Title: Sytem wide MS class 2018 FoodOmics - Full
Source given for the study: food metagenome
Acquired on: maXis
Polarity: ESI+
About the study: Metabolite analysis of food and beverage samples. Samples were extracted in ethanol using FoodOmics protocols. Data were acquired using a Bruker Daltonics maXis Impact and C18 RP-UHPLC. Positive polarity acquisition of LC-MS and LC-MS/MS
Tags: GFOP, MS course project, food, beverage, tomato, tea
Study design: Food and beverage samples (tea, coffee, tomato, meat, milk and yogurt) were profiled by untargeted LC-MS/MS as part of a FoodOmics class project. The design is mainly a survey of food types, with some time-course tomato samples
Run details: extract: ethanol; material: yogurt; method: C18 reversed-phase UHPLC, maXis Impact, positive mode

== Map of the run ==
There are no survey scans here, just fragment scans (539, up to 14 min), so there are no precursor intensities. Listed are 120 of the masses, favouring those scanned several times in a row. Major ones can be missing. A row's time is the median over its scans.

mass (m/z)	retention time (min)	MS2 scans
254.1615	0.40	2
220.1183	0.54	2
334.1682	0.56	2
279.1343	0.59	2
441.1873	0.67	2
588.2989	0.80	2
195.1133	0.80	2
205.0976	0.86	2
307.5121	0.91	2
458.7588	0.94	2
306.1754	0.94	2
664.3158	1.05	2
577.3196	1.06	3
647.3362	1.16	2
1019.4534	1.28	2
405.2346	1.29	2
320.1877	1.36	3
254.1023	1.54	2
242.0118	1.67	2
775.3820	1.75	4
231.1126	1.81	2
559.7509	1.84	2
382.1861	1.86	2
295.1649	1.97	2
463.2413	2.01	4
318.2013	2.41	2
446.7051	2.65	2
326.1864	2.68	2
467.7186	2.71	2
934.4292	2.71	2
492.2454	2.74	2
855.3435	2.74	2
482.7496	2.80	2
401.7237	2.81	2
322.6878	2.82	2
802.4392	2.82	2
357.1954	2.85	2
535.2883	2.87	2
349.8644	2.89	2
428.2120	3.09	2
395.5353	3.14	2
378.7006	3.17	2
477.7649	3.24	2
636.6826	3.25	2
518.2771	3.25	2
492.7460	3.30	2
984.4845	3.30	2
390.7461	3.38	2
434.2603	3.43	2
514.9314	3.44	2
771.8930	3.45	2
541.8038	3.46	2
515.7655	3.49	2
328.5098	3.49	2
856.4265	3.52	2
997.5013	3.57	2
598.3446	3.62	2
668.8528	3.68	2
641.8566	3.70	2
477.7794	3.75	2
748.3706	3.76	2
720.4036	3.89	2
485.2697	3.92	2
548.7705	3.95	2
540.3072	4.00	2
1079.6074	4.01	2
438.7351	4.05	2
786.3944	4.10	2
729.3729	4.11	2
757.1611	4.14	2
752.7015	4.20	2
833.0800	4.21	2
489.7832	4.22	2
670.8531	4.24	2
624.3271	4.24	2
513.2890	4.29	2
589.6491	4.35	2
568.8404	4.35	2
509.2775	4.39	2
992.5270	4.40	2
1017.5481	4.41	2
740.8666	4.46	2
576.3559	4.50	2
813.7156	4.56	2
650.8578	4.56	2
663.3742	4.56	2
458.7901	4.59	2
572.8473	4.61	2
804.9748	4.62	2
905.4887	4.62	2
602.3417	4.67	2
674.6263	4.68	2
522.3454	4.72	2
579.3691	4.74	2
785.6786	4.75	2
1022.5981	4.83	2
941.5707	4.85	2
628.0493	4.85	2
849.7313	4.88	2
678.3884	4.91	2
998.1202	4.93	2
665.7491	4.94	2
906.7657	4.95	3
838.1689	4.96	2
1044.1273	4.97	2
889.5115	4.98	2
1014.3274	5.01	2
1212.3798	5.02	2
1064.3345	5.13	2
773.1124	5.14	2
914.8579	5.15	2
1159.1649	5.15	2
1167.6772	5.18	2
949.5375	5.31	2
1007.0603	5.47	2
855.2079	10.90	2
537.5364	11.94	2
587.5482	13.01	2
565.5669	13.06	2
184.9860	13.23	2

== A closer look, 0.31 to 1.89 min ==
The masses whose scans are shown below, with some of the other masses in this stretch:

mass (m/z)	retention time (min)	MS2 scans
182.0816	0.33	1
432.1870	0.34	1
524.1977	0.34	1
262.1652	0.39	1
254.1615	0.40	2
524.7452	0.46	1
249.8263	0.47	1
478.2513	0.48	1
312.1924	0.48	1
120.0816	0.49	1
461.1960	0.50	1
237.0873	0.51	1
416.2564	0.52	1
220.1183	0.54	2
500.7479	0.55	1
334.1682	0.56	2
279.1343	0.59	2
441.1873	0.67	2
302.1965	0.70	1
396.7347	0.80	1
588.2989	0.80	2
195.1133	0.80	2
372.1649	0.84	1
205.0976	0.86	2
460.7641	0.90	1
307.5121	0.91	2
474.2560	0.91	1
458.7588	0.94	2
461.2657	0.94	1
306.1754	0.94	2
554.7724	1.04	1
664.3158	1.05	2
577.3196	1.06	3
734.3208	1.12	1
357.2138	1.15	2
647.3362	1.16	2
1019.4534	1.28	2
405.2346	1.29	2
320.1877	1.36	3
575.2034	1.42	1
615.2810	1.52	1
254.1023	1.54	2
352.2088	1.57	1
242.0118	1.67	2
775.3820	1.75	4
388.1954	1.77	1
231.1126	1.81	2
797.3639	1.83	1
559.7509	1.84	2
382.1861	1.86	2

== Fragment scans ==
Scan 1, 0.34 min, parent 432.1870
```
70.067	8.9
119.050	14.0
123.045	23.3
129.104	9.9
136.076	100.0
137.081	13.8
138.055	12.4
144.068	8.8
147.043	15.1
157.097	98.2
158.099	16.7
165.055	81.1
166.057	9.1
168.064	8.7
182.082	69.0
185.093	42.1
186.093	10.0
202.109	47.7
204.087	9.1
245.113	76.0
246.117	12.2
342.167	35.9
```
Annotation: Low-mass fragments fit 123.045 C7H7O2+.

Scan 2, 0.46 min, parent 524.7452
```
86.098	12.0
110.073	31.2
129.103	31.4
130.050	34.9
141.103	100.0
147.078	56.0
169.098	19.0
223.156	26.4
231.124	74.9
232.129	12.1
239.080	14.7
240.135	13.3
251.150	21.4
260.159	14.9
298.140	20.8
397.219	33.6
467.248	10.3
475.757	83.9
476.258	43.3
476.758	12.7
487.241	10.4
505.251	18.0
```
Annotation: Low-mass fragments fit 130.050 C5H8NO3+.

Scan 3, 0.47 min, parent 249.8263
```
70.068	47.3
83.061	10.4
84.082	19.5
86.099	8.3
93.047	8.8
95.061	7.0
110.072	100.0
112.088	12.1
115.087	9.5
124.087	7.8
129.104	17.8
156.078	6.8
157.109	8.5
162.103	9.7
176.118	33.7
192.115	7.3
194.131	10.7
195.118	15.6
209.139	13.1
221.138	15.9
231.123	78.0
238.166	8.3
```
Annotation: No annotation.

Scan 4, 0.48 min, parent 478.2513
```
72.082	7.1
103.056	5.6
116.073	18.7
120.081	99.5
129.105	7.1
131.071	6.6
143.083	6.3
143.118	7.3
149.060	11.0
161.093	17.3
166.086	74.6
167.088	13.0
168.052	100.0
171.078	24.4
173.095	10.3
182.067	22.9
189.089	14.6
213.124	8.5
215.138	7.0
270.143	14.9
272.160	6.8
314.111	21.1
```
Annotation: Low-mass fragments fit 131.071 C6H11O3+, 120.081 C8H10N+.

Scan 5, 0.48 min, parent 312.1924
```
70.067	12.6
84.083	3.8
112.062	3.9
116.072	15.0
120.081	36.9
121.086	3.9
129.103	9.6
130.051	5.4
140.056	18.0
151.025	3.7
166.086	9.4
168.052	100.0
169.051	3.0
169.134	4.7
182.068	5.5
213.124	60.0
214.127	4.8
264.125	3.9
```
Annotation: Composition C15H26N3O4+; not identified further.

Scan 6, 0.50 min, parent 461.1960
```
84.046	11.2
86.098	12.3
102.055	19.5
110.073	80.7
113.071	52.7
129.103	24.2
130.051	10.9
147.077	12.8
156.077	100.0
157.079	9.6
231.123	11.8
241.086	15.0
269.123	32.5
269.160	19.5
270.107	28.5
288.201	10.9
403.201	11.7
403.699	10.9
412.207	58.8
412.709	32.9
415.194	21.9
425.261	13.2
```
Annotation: Neutral losses: CH2O2 to 415.194. Low-mass fragments fit 156.077 C6H10N3O2+, 147.077 C5H11N2O3+, 130.051 C5H8NO3+, 113.071 C5H9N2O+, 102.055 C4H8NO2+.

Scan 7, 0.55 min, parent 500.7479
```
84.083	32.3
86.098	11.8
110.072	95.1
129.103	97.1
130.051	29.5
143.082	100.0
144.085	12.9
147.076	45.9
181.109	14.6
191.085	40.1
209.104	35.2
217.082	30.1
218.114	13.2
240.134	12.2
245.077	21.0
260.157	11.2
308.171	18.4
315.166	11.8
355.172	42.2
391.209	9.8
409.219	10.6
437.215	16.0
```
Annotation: Low-mass fragments fit 147.076 C5H11N2O3+, 143.082 C6H11N2O2+, 130.051 C5H8NO3+.

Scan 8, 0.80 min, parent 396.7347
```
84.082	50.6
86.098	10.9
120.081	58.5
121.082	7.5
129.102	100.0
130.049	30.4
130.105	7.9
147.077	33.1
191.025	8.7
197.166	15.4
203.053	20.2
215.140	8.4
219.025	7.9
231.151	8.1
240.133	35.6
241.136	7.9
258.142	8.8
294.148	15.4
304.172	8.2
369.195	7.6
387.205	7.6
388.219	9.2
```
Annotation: Low-mass fragments fit 147.077 C5H11N2O3+, 120.081 C8H10N+, 84.082 C5H10N+.

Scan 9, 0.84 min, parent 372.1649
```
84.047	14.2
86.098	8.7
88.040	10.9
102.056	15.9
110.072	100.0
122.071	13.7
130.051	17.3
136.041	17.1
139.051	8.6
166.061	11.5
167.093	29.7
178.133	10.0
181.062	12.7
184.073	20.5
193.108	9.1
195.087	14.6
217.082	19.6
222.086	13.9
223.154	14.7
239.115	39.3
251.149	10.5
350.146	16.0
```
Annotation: Low-mass fragments fit 130.051 C5H8NO3+, 88.040 C3H6NO2+.

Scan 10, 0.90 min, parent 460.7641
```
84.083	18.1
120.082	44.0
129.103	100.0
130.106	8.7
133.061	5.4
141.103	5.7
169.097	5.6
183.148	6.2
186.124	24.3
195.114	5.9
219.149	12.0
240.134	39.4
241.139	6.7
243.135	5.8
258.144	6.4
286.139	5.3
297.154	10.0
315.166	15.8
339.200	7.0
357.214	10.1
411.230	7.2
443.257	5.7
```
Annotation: Low-mass fragments fit 141.103 C7H13N2O+, 120.082 C8H10N+.

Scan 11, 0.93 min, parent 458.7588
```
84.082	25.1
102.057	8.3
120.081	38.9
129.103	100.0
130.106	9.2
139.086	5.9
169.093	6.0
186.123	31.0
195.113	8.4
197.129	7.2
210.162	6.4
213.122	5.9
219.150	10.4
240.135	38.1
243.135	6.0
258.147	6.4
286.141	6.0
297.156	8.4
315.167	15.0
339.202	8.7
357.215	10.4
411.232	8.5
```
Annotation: Low-mass fragments fit 120.081 C8H10N+.

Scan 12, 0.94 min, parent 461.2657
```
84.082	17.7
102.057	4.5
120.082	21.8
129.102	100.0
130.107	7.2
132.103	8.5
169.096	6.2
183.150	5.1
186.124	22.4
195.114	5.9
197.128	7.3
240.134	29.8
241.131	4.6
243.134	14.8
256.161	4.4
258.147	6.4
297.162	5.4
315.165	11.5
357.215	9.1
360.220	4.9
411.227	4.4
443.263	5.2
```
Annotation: Low-mass fragments fit 132.103 C6H14NO2+, 120.082 C8H10N+.

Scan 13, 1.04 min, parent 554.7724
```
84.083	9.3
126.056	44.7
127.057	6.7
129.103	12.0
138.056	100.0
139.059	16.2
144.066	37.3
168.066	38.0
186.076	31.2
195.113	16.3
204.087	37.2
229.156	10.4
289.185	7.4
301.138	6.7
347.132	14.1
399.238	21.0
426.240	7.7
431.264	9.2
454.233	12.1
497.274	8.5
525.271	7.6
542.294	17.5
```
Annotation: Low-mass fragments fit 144.066 C6H10NO3+, 138.056 C7H8NO2+, 126.056 C6H8NO2+.

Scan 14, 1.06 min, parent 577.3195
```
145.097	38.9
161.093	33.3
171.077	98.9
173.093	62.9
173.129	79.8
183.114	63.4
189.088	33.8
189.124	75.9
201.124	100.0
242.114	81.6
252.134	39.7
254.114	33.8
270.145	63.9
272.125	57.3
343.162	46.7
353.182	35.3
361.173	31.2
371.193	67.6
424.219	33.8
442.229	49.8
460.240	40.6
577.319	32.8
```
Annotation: Likely CC(NC(=O)C(NC(=O)C(CO)NC(=O)C(NC(=O)C(N)C(C)C)C(C)O)C(C)O)C(=O)NC(C(=O)O)C(C)C or a close isomer (C24H44N6O10, [M+H]+). (p = 0.71).
Annotated peaks:
145.097 C6H13N2O2+
161.093 C6H13N2O3+
171.077 C7H11N2O3+
173.093 C7H13N2O3+
173.129 C8H17N2O2+
183.114 C9H15N2O2+
189.088 C7H13N2O4+
189.124 C8H17N2O3+
201.124 C9H17N2O3+
242.114 C10H16N3O4+
254.114 C11H16N3O4+
270.145 C12H20N3O4+
272.125 C11H18N3O5+
361.173 C14H25N4O7+
424.219 C18H34NO10+
442.229 C19H32N5O7+
460.240 C19H34N5O8+
577.319 C24H45N6O10+ precursor

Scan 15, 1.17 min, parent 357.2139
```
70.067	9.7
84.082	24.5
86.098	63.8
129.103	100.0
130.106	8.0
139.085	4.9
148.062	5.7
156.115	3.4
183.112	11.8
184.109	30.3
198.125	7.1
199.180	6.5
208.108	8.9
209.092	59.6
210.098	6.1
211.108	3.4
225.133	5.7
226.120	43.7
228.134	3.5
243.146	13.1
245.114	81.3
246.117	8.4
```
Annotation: Best ion formula, uncertain: C16H29N4O5+. (p = 0.70).
Annotated peaks:
184.109 C8H14N3O2+
198.125 C9H16N3O2+
199.180 C11H23N2O+
208.108 C10H14N3O2+
209.092 C10H13N2O3+
226.120 C10H16N3O3+
243.146 C10H19N4O3+
245.114 C10H17N2O5+

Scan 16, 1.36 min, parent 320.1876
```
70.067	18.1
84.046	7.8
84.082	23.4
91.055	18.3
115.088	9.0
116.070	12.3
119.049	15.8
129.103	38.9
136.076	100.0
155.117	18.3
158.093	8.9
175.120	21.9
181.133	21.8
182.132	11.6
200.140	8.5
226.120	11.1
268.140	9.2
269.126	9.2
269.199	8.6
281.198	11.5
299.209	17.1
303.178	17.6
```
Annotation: Low-mass fragments fit 116.070 C5H10NO2+, 91.055 C7H7+, 84.046 C4H6NO+.

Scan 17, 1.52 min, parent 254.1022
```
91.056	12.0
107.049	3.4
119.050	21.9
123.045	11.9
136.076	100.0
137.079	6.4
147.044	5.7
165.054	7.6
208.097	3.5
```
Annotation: [M+H]+ of C12H15NO5; best candidate, uncertain: N-Lactoyl-tyrosine (N-Lac-Tyr), CC(O)C(=O)NC(Cc1ccc(O)cc1)C(=O)O. (p = 0.67).
Annotated peaks:
91.056 C7H7+
119.050 C8H7O+
123.045 C7H7O2+
136.076 C8H10NO+
147.044 C9H7O2+
165.054 C9H9O3+ loss of C3H7NO2
Structure candidates for C12H15NO5 [M+H]+, most likely first:
N-Lactoyl-tyrosine (N-Lac-Tyr), CC(O)C(=O)NC(Cc1ccc(O)cc1)C(=O)O: 67%
not listed: 33%

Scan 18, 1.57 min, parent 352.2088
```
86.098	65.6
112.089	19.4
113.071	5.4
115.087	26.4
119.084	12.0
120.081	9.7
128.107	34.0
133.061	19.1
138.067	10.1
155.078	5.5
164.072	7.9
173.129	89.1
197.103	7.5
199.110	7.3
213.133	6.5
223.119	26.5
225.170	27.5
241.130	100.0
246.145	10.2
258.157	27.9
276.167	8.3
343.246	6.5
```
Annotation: Low-mass fragments fit 120.081 C8H10N+, 115.087 C5H11N2O+, 113.071 C5H9N2O+, 86.098 C5H12N+.

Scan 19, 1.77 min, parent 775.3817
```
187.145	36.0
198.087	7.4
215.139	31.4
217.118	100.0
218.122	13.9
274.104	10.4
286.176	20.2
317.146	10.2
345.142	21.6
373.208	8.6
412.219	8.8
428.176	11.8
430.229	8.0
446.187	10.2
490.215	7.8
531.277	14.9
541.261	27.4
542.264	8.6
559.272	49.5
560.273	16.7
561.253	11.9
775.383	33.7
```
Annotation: C32H55N8O14+; most likely C32H54N8O14 as [M+H]+. No structure assigned. (p = 0.71).
Annotated peaks:
187.145 C9H19N2O2+
198.087 C8H12N3O3+
217.118 C9H17N2O4+
274.104 C10H16N3O6+
286.176 C13H24N3O4+
775.383 C32H55N8O14+ precursor

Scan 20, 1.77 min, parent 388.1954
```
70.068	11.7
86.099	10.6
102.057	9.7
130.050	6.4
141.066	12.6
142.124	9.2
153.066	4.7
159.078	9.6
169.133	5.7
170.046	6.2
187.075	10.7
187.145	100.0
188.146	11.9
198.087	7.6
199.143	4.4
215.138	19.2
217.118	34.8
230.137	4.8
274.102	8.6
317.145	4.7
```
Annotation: Low-mass fragments fit 142.124 C8H16NO+, 141.066 C6H9N2O2+, 130.050 C5H8NO3+.

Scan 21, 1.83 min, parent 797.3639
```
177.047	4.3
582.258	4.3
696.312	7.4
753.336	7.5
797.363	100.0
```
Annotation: Elutes with scan 19, and together they fit one molecule, C32H54N8O14, as [M+H]+ there and [M+Na]+ here. That would make the ion C32H54N8NaO14+.

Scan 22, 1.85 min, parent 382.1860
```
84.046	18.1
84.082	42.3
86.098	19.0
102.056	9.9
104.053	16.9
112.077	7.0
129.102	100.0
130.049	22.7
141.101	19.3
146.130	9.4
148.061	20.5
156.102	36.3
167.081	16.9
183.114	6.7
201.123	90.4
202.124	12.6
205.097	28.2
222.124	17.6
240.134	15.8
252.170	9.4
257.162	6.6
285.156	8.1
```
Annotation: Low-mass fragments fit 146.130 C6H16N3O+, 112.077 C6H10NO+, 102.056 C4H8NO2+, 86.098 C5H12N+, 84.046 C4H6NO+.

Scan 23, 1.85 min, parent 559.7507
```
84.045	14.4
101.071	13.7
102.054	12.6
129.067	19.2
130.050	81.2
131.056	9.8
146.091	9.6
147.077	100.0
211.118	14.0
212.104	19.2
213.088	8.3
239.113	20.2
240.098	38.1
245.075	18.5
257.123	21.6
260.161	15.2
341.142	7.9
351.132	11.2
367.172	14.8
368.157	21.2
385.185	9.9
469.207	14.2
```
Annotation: Low-mass fragments fit 147.077 C5H11N2O3+, 130.050 C5H8NO3+, 102.054 C4H8NO2+, 101.071 C4H9N2O+, 84.045 C4H6NO+.

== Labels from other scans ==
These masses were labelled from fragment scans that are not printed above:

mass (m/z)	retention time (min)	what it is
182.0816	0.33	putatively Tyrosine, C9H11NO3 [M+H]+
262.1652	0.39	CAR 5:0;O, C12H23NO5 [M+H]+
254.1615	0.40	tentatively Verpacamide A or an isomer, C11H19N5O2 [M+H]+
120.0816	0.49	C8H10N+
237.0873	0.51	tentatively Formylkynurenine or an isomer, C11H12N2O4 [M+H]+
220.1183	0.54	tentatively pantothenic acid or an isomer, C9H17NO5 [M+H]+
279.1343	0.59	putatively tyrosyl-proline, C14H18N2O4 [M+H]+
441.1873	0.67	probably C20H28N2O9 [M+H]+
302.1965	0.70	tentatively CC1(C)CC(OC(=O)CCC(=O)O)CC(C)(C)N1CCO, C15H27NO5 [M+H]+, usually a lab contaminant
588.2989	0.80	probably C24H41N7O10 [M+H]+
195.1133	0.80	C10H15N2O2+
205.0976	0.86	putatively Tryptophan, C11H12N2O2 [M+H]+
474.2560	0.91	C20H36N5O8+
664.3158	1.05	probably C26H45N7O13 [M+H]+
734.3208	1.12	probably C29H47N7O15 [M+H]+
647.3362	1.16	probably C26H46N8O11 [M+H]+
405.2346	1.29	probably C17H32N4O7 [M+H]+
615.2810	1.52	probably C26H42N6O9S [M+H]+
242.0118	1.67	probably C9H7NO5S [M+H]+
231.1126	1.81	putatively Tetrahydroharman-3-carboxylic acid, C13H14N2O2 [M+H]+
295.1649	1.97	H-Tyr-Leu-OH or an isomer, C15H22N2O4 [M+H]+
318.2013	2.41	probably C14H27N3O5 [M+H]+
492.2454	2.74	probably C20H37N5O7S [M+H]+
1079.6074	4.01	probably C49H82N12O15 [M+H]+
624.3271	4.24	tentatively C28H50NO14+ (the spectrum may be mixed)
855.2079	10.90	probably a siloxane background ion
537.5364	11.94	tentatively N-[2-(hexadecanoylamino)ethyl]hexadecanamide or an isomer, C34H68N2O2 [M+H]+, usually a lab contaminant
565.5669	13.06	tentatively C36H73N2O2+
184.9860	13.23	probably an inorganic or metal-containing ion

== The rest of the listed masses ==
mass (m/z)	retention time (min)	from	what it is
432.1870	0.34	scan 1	not assigned
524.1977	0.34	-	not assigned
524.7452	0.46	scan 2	not assigned
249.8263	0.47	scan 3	not assigned
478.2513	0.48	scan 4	not assigned
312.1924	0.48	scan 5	probably C15H26N3O4+
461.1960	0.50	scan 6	not assigned
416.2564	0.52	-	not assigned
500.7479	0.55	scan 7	not assigned
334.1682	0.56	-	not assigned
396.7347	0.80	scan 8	not assigned
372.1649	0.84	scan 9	not assigned
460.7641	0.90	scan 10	not assigned
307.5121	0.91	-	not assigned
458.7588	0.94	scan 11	not assigned
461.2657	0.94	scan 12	not assigned
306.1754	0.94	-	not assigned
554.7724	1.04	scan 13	not assigned
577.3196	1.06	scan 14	likely CC(NC(=O)C(NC(=O)C(CO)NC(=O)C(NC(=O)C(N)C(C)C)C(C)O)C(C)O)C(=O)NC(C(=O)O)C(C)C or an isomer, C24H44N6O10 [M+H]+
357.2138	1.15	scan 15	tentatively C16H29N4O5+
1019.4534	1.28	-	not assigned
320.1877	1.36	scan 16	not assigned
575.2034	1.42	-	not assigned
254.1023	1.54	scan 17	tentatively N-Lactoyl-tyrosine (N-Lac-Tyr), C12H15NO5 [M+H]+
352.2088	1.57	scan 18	not assigned
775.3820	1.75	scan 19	probably C32H54N8O14 [M+H]+
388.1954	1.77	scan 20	not assigned
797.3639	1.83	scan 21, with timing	probably [M+Na]+ of the molecule that gives 775.3820 (C32H54N8O14)
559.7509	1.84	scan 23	not assigned
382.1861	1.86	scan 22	not assigned
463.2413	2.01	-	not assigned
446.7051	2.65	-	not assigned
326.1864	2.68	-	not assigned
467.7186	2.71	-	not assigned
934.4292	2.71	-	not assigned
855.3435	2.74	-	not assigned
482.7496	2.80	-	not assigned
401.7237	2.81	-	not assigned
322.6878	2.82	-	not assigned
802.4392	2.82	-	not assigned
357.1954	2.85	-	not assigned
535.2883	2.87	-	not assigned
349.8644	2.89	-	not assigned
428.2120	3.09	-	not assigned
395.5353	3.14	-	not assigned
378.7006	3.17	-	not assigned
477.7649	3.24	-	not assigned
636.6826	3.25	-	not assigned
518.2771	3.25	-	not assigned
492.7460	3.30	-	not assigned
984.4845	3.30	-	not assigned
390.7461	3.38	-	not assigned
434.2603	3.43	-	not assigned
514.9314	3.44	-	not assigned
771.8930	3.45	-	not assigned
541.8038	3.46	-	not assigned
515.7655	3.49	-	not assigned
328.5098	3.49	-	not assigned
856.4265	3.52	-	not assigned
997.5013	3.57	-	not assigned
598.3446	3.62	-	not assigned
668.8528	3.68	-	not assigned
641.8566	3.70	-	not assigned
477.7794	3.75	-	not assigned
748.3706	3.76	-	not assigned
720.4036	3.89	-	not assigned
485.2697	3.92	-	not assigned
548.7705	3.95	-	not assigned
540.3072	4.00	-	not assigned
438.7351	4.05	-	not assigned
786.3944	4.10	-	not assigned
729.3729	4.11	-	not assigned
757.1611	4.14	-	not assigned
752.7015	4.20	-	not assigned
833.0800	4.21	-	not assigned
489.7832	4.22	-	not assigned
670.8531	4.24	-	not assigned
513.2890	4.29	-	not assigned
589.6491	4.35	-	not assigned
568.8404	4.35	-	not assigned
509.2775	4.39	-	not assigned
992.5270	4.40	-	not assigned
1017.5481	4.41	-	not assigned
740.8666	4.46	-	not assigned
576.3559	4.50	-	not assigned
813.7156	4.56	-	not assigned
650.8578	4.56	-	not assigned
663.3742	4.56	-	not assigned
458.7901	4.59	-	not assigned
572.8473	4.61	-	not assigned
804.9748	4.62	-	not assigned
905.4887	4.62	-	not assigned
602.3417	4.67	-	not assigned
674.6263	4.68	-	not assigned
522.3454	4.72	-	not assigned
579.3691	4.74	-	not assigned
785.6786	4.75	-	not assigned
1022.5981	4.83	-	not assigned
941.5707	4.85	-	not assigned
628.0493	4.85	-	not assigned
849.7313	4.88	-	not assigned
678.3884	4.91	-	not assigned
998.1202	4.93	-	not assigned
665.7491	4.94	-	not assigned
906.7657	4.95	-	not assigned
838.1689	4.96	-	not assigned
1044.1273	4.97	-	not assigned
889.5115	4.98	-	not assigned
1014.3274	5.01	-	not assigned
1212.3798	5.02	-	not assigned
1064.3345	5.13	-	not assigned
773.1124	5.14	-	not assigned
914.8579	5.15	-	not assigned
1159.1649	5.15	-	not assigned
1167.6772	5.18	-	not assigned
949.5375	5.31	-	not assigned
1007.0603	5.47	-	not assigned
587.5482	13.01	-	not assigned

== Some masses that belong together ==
- At 1.75 min, 2 masses probably come from one molecule, C32H54N8O14: 775.3820 [M+H]+ and 797.3639 [M+Na]+.